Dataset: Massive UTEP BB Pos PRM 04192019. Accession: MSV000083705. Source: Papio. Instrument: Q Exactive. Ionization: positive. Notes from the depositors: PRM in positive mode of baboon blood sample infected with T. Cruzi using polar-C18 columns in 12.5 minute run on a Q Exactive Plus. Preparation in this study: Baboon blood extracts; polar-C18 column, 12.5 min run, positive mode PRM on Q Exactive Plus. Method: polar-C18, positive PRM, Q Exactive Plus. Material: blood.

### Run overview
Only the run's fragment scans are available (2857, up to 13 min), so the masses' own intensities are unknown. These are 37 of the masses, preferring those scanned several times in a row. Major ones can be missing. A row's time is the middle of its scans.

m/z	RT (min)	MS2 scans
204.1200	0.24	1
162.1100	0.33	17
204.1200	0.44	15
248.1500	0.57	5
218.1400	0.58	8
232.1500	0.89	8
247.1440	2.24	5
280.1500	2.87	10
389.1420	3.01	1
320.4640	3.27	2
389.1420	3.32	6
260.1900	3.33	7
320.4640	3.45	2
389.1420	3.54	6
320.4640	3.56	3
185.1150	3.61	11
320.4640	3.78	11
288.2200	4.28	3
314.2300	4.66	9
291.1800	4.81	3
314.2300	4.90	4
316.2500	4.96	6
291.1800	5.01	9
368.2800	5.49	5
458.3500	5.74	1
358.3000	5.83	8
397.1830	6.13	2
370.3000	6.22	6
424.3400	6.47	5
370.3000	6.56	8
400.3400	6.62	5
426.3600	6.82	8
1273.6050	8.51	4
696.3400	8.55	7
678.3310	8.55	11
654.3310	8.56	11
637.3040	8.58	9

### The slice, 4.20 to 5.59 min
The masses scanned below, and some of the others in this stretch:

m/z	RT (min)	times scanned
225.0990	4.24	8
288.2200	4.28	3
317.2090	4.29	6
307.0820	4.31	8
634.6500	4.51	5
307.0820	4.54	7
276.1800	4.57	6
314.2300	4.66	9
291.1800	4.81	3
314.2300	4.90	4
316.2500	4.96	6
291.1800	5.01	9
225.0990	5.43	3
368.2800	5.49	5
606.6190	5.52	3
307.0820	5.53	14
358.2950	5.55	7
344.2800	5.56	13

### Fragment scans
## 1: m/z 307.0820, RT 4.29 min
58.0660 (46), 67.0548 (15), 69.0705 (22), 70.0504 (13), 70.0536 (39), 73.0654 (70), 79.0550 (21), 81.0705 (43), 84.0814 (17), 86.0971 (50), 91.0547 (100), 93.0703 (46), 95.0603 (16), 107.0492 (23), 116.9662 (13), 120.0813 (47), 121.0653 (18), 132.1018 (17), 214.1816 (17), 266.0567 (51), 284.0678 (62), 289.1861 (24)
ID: Composition C16H11N4O3+; not identified further. This scan alone may not settle the call.

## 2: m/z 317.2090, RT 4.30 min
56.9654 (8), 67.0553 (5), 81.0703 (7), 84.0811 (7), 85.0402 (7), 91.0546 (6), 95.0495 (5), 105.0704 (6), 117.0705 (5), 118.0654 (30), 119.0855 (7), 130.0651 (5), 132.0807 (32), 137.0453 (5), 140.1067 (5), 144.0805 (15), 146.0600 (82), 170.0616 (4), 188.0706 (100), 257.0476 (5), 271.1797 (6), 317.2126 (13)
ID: Best ion formula, uncertain: C20H29O3+. This scan alone may not settle the call. Much of the strong signal is not assigned to this ion.

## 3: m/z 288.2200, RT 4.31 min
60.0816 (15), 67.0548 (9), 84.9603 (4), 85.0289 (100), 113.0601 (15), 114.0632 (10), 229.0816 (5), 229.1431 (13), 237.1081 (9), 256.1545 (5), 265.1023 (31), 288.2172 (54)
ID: Best ion formula, uncertain: C15H30NO4+.
Peak formulas, by exact mass: 60.0816 C3H10N+; 67.0548 C5H7+; 85.0289 C4H5O2+; 113.0601 C6H9O2+; 229.1431 C12H21O4+ (C3H9N lost); 288.2172 C15H30NO4+ (precursor)

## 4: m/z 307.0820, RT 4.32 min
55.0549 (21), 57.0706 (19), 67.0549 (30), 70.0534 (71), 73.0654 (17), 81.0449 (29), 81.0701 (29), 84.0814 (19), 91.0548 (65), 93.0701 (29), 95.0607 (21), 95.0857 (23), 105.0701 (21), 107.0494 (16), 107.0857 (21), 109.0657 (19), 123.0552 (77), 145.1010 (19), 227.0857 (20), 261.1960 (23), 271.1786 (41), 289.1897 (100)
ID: Best ion formula, uncertain: C16H11N4O3+. This scan alone may not settle the call.

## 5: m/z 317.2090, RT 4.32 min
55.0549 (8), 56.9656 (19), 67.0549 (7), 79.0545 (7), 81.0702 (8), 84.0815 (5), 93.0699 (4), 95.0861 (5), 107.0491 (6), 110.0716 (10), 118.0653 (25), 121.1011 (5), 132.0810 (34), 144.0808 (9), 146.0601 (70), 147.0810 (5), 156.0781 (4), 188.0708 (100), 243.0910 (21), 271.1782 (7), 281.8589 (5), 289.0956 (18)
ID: Best ion formula, uncertain: C20H29O3+. This scan alone may not settle the call. Much of the strong signal is not assigned to this ion.

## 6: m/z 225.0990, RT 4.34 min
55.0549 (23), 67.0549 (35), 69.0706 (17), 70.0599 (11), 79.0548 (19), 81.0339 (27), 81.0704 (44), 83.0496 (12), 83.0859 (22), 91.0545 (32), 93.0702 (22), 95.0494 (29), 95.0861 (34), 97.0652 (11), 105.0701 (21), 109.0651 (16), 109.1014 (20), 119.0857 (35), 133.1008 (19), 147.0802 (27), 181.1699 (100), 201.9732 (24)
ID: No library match. No confident formula. Small ions: 119.0857 C9H11+, 109.1014 C8H13+, 105.0701 C8H9+, 95.0861 C7H11+, 93.0702 C7H9+, 91.0545 C7H7+, 83.0859 C6H11+, 81.0704 C6H9+, 79.0548 C6H7+, 69.0706 C5H9+, 67.0549 C5H7+, 55.0549 C4H7+. Commonly read as 91.0545 (benzyl or tropylium), though other structures fit.

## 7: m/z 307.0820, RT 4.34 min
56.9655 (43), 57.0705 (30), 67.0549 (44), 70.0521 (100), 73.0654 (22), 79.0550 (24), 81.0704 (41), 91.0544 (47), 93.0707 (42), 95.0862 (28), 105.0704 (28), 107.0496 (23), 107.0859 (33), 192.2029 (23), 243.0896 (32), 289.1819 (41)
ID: Best ion formula, uncertain: C16H11N4O3+. This scan alone may not settle the call.

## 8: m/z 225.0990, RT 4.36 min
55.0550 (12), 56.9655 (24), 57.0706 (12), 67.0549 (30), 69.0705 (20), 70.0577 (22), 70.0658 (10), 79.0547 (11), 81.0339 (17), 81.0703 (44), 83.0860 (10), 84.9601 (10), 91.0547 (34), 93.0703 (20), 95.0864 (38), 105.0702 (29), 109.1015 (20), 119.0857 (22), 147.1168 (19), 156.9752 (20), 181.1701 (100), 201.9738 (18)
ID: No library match. No confident formula. Small ions: 119.0857 C9H11+, 109.1015 C8H13+, 105.0702 C8H9+, 95.0864 C7H11+, 93.0703 C7H9+, 91.0547 C7H7+, 83.0860 C6H11+, 81.0703 C6H9+, 79.0547 C6H7+, 70.0658 C4H8N+, 69.0705 C5H9+, 67.0549 C5H7+, 57.0706 C4H9+, 55.0550 C4H7+. Commonly read as 91.0547 (benzyl or tropylium), though other structures fit.

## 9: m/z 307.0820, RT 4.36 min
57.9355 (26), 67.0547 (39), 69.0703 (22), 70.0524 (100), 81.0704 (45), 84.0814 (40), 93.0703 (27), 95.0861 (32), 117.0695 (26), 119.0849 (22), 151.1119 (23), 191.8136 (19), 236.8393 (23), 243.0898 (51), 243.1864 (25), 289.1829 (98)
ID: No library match. No confident formula. Small ions: 95.0861 C7H11+, 93.0703 C7H9+, 84.0814 C5H10N+, 81.0704 C6H9+, 69.0703 C5H9+, 67.0547 C5H7+. Commonly read as 84.0814 (lysine or pipecolate immonium), though other structures fit.

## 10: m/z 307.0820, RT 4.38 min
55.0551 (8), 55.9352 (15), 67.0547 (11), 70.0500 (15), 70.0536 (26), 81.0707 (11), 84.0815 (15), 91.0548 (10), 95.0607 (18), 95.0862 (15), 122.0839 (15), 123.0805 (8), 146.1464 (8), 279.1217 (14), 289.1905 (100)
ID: Best ion formula, uncertain: C16H11N4O3+. This scan alone may not settle the call.

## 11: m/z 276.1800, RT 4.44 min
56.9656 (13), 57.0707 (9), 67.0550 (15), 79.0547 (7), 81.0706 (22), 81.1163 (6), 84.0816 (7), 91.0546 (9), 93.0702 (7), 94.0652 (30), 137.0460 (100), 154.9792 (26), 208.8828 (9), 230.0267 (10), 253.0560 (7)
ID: Best ion formula, uncertain: C13H26NO5+. The call may need more than this one scan.
Peak formulas, by exact mass: 57.0707 C4H9+; 67.0550 C5H7+; 79.0547 C6H7+; 81.0706 C6H9+; 84.0816 C5H10N+; 91.0546 C7H7+; 93.0702 C7H9+; 94.0652 C6H8N+; 137.0460 C4H9O5+

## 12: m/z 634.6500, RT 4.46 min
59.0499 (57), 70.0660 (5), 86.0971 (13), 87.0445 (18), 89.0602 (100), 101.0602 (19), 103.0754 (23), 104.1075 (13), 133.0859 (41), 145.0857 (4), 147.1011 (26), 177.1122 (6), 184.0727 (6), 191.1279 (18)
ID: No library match. No confident formula. Small ions: 104.1075 C5H14NO+, 89.0602 C4H9O2+, 87.0445 C4H7O2+, 86.0971 C5H12N+, 59.0499 C3H7O+. Commonly read as 89.0602 (polyethylene glycol unit), though other structures fit.

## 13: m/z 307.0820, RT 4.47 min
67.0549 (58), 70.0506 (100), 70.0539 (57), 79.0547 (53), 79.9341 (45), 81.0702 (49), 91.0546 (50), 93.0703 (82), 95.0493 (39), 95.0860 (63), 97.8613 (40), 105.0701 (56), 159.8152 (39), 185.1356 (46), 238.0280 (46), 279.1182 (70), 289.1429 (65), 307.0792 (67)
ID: Best ion formula, uncertain: C16H11N4O3+. The call may need more than this one scan.

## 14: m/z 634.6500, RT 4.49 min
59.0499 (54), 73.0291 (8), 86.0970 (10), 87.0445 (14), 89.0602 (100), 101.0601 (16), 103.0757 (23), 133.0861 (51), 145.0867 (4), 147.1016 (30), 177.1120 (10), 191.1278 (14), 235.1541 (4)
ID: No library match. No confident formula. Small ions: 89.0602 C4H9O2+, 87.0445 C4H7O2+, 86.0970 C5H12N+, 73.0291 C3H5O2+, 59.0499 C3H7O+. Commonly read as 89.0602 (polyethylene glycol unit), though other structures fit.

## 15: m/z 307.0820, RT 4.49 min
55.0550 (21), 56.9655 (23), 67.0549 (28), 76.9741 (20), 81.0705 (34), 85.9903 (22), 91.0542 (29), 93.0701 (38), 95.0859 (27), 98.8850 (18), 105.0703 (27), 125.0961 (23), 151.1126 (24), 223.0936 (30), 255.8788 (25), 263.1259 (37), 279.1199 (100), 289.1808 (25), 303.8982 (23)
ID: Best ion formula, uncertain: C16H11N4O3+. The call may need more than this one scan.

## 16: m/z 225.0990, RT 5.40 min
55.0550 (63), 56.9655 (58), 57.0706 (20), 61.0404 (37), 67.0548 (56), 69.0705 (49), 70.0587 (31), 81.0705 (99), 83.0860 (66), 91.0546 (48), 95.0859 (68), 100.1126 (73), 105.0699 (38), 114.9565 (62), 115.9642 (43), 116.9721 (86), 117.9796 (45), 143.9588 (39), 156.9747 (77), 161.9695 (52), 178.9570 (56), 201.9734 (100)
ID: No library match. No confident formula. Small ions: 100.1126 C6H14N+, 95.0859 C7H11+, 91.0546 C7H7+, 83.0860 C6H11+, 81.0705 C6H9+, 69.0705 C5H9+, 67.0548 C5H7+, 57.0706 C4H9+, 55.0550 C4H7+. Commonly read as 91.0546 (benzyl or tropylium), though other structures fit.

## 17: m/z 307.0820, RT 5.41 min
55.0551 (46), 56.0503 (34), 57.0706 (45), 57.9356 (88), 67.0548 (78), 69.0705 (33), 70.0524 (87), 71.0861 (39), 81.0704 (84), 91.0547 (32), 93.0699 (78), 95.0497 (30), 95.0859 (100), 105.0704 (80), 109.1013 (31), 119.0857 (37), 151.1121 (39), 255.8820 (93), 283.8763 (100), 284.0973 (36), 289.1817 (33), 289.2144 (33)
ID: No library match. No confident formula. Small ions: 119.0857 C9H11+, 109.1013 C8H13+, 105.0704 C8H9+, 95.0859 C7H11+, 93.0699 C7H9+, 91.0547 C7H7+, 81.0704 C6H9+, 71.0861 C5H11+, 69.0705 C5H9+, 67.0548 C5H7+, 57.0706 C4H9+, 56.0503 C3H6N+, 55.0551 C4H7+. Commonly read as 91.0547 (benzyl or tropylium), though other structures fit.

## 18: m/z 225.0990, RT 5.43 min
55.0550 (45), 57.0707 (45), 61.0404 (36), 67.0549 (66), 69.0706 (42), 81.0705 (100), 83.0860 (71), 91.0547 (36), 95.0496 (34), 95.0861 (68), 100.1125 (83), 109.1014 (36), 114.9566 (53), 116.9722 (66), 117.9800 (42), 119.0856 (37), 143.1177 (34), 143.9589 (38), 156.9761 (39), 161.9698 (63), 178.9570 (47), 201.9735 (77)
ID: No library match. No confident formula. Small ions: 119.0856 C9H11+, 109.1014 C8H13+, 100.1125 C6H14N+, 95.0861 C7H11+, 91.0547 C7H7+, 83.0860 C6H11+, 81.0705 C6H9+, 69.0706 C5H9+, 67.0549 C5H7+, 57.0707 C4H9+, 55.0550 C4H7+. Commonly read as 91.0547 (benzyl or tropylium), though other structures fit.

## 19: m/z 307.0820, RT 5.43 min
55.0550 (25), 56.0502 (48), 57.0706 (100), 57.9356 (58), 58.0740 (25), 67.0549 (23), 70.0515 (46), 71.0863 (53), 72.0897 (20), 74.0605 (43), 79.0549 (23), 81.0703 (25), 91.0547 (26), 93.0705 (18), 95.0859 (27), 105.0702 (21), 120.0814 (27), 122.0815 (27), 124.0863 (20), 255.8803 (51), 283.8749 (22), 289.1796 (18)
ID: Best ion formula, uncertain: C16H11N4O3+. The call may need more than this one scan.

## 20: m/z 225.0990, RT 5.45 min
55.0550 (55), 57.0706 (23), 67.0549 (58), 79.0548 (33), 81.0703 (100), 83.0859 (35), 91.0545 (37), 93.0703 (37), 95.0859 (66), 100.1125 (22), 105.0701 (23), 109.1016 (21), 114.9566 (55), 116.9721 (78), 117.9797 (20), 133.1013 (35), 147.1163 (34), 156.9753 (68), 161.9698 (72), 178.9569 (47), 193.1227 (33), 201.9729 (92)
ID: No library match. No confident formula. Small ions: 109.1016 C8H13+, 105.0701 C8H9+, 100.1125 C6H14N+, 95.0859 C7H11+, 93.0703 C7H9+, 91.0545 C7H7+, 83.0859 C6H11+, 81.0703 C6H9+, 79.0548 C6H7+, 67.0549 C5H7+, 57.0706 C4H9+, 55.0550 C4H7+. Commonly read as 91.0545 (benzyl or tropylium), though other structures fit.

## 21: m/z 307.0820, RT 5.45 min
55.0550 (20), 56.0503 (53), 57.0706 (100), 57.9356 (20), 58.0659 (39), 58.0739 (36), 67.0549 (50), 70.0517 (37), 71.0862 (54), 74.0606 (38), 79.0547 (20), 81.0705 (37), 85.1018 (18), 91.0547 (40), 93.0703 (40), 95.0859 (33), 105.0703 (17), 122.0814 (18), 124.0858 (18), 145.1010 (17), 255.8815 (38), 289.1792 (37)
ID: Best ion formula, uncertain: C16H11N4O3+. The call may need more than this one scan.

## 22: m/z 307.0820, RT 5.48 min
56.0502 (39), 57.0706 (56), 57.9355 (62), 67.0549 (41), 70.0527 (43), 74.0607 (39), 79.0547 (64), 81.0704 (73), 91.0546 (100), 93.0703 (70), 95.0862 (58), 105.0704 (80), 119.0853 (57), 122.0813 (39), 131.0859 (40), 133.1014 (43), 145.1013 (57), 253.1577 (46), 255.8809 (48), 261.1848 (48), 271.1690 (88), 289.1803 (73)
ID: Best ion formula, uncertain: C16H11N4O3+. The call may need more than this one scan.

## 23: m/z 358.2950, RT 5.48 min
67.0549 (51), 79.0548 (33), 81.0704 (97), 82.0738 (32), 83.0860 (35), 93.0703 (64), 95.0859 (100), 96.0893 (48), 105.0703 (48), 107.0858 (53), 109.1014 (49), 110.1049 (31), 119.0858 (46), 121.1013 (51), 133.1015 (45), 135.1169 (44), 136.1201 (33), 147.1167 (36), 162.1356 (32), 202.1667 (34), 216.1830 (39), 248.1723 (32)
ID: Best ion formula, uncertain: C20H40NO4+. This scan alone may not settle the call.
Peak formulas, by exact mass: 67.0549 C5H7+; 79.0548 C6H7+; 81.0704 C6H9+; 83.0860 C6H11+; 93.0703 C7H9+; 95.0859 C7H11+; 105.0703 C8H9+; 107.0858 C8H11+; 109.1014 C8H13+; 119.0858 C9H11+; 121.1013 C9H13+; 133.1015 C10H13+; 135.1169 C10H15+; 147.1167 C11H15+

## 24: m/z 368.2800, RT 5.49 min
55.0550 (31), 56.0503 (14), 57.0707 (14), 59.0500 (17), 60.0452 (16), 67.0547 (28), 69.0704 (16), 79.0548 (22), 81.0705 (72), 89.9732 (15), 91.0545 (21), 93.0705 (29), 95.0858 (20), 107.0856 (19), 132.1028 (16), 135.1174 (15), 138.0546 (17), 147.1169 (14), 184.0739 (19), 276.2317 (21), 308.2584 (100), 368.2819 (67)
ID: Best ion formula, uncertain: C21H38NO4+.
Peak formulas, by exact mass: 55.0550 C4H7+; 56.0503 C3H6N+; 57.0707 C4H9+; 59.0500 C3H7O+; 60.0452 C2H6NO+; 67.0547 C5H7+; 69.0704 C5H9+; 79.0548 C6H7+; 81.0705 C6H9+; 91.0545 C7H7+; 93.0705 C7H9+; 95.0858 C7H11+; 107.0856 C8H11+; 132.1028 C6H14NO2+; 135.1174 C10H15+; 138.0546 C7H8NO2+; 147.1169 C11H15+; 276.2317 C18H30NO+ (C3H8O3 lost); 308.2584 C19H34NO2+ (C2H4O2 lost); 368.2819 C21H38NO4+ (precursor)

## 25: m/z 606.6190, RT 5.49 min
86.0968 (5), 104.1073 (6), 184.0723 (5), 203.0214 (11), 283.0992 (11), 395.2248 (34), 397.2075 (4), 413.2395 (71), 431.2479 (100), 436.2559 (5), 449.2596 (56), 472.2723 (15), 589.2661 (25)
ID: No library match. No confident formula. Small ions: 104.1073 C5H14NO+, 86.0968 C5H12N+.

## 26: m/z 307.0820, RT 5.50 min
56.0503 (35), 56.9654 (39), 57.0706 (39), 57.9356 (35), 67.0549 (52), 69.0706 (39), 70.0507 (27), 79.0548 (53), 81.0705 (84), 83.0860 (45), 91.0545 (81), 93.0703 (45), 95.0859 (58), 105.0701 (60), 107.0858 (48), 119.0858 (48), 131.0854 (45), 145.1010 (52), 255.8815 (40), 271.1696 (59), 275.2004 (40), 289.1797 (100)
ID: Best ion formula, uncertain: C15H15O7+. The call may need more than this one scan.
Peak formulas, by exact mass: 57.0706 C4H9+; 67.0549 C5H7+; 69.0706 C5H9+; 79.0548 C6H7+; 81.0705 C6H9+; 91.0545 C7H7+; 93.0703 C7H9+; 95.0859 C7H11+; 105.0701 C8H9+; 107.0858 C8H11+; 119.0858 C9H11+; 131.0854 C10H11+; 145.1010 C11H13+

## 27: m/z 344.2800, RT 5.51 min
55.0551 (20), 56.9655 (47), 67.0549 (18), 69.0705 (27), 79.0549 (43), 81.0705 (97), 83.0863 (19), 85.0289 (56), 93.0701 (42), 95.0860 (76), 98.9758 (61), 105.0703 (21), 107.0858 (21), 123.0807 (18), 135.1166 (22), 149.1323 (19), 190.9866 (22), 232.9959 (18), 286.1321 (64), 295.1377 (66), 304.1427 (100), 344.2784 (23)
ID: Composition C19H38NO4+; not identified further.
Peak formulas, by exact mass: 55.0551 C4H7+; 67.0549 C5H7+; 69.0705 C5H9+; 79.0549 C6H7+; 81.0705 C6H9+; 83.0863 C6H11+; 85.0289 C4H5O2+; 93.0701 C7H9+; 95.0860 C7H11+; 105.0703 C8H9+; 107.0858 C8H11+; 123.0807 C8H11O+; 135.1166 C10H15+; 149.1323 C11H17+; 344.2784 C19H38NO4+ (precursor)

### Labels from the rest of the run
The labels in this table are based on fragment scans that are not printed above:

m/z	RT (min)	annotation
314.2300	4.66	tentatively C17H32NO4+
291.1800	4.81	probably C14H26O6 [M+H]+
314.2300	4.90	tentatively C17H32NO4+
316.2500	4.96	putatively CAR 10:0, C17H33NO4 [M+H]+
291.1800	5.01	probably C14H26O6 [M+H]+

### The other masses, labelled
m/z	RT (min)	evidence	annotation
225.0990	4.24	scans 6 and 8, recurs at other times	unassigned (perhaps background, or a peak's tail)
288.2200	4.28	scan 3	tentatively C15H30NO4+
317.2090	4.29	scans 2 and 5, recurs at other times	tentatively C20H29O3+ (the spectrum may be mixed) (perhaps background, or a peak's tail)
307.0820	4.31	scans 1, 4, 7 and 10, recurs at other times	probably C16H11N4O3+ (perhaps background, or a peak's tail)
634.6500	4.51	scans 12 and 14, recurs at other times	unassigned (perhaps background, or a peak's tail)
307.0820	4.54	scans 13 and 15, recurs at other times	tentatively C16H11N4O3+ (perhaps background, or a peak's tail)
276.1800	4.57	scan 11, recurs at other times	tentatively C13H26NO5+ (perhaps background, or a peak's tail)
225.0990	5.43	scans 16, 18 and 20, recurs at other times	unassigned (perhaps background, or a peak's tail)
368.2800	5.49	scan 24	tentatively C21H38NO4+
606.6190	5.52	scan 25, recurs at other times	unassigned (perhaps background, or a peak's tail)
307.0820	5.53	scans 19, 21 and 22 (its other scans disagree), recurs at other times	tentatively C16H11N4O3+ (perhaps background, or a peak's tail)
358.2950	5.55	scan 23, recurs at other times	tentatively C20H40NO4+ (perhaps background, or a peak's tail)
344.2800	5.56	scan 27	C19H38NO4+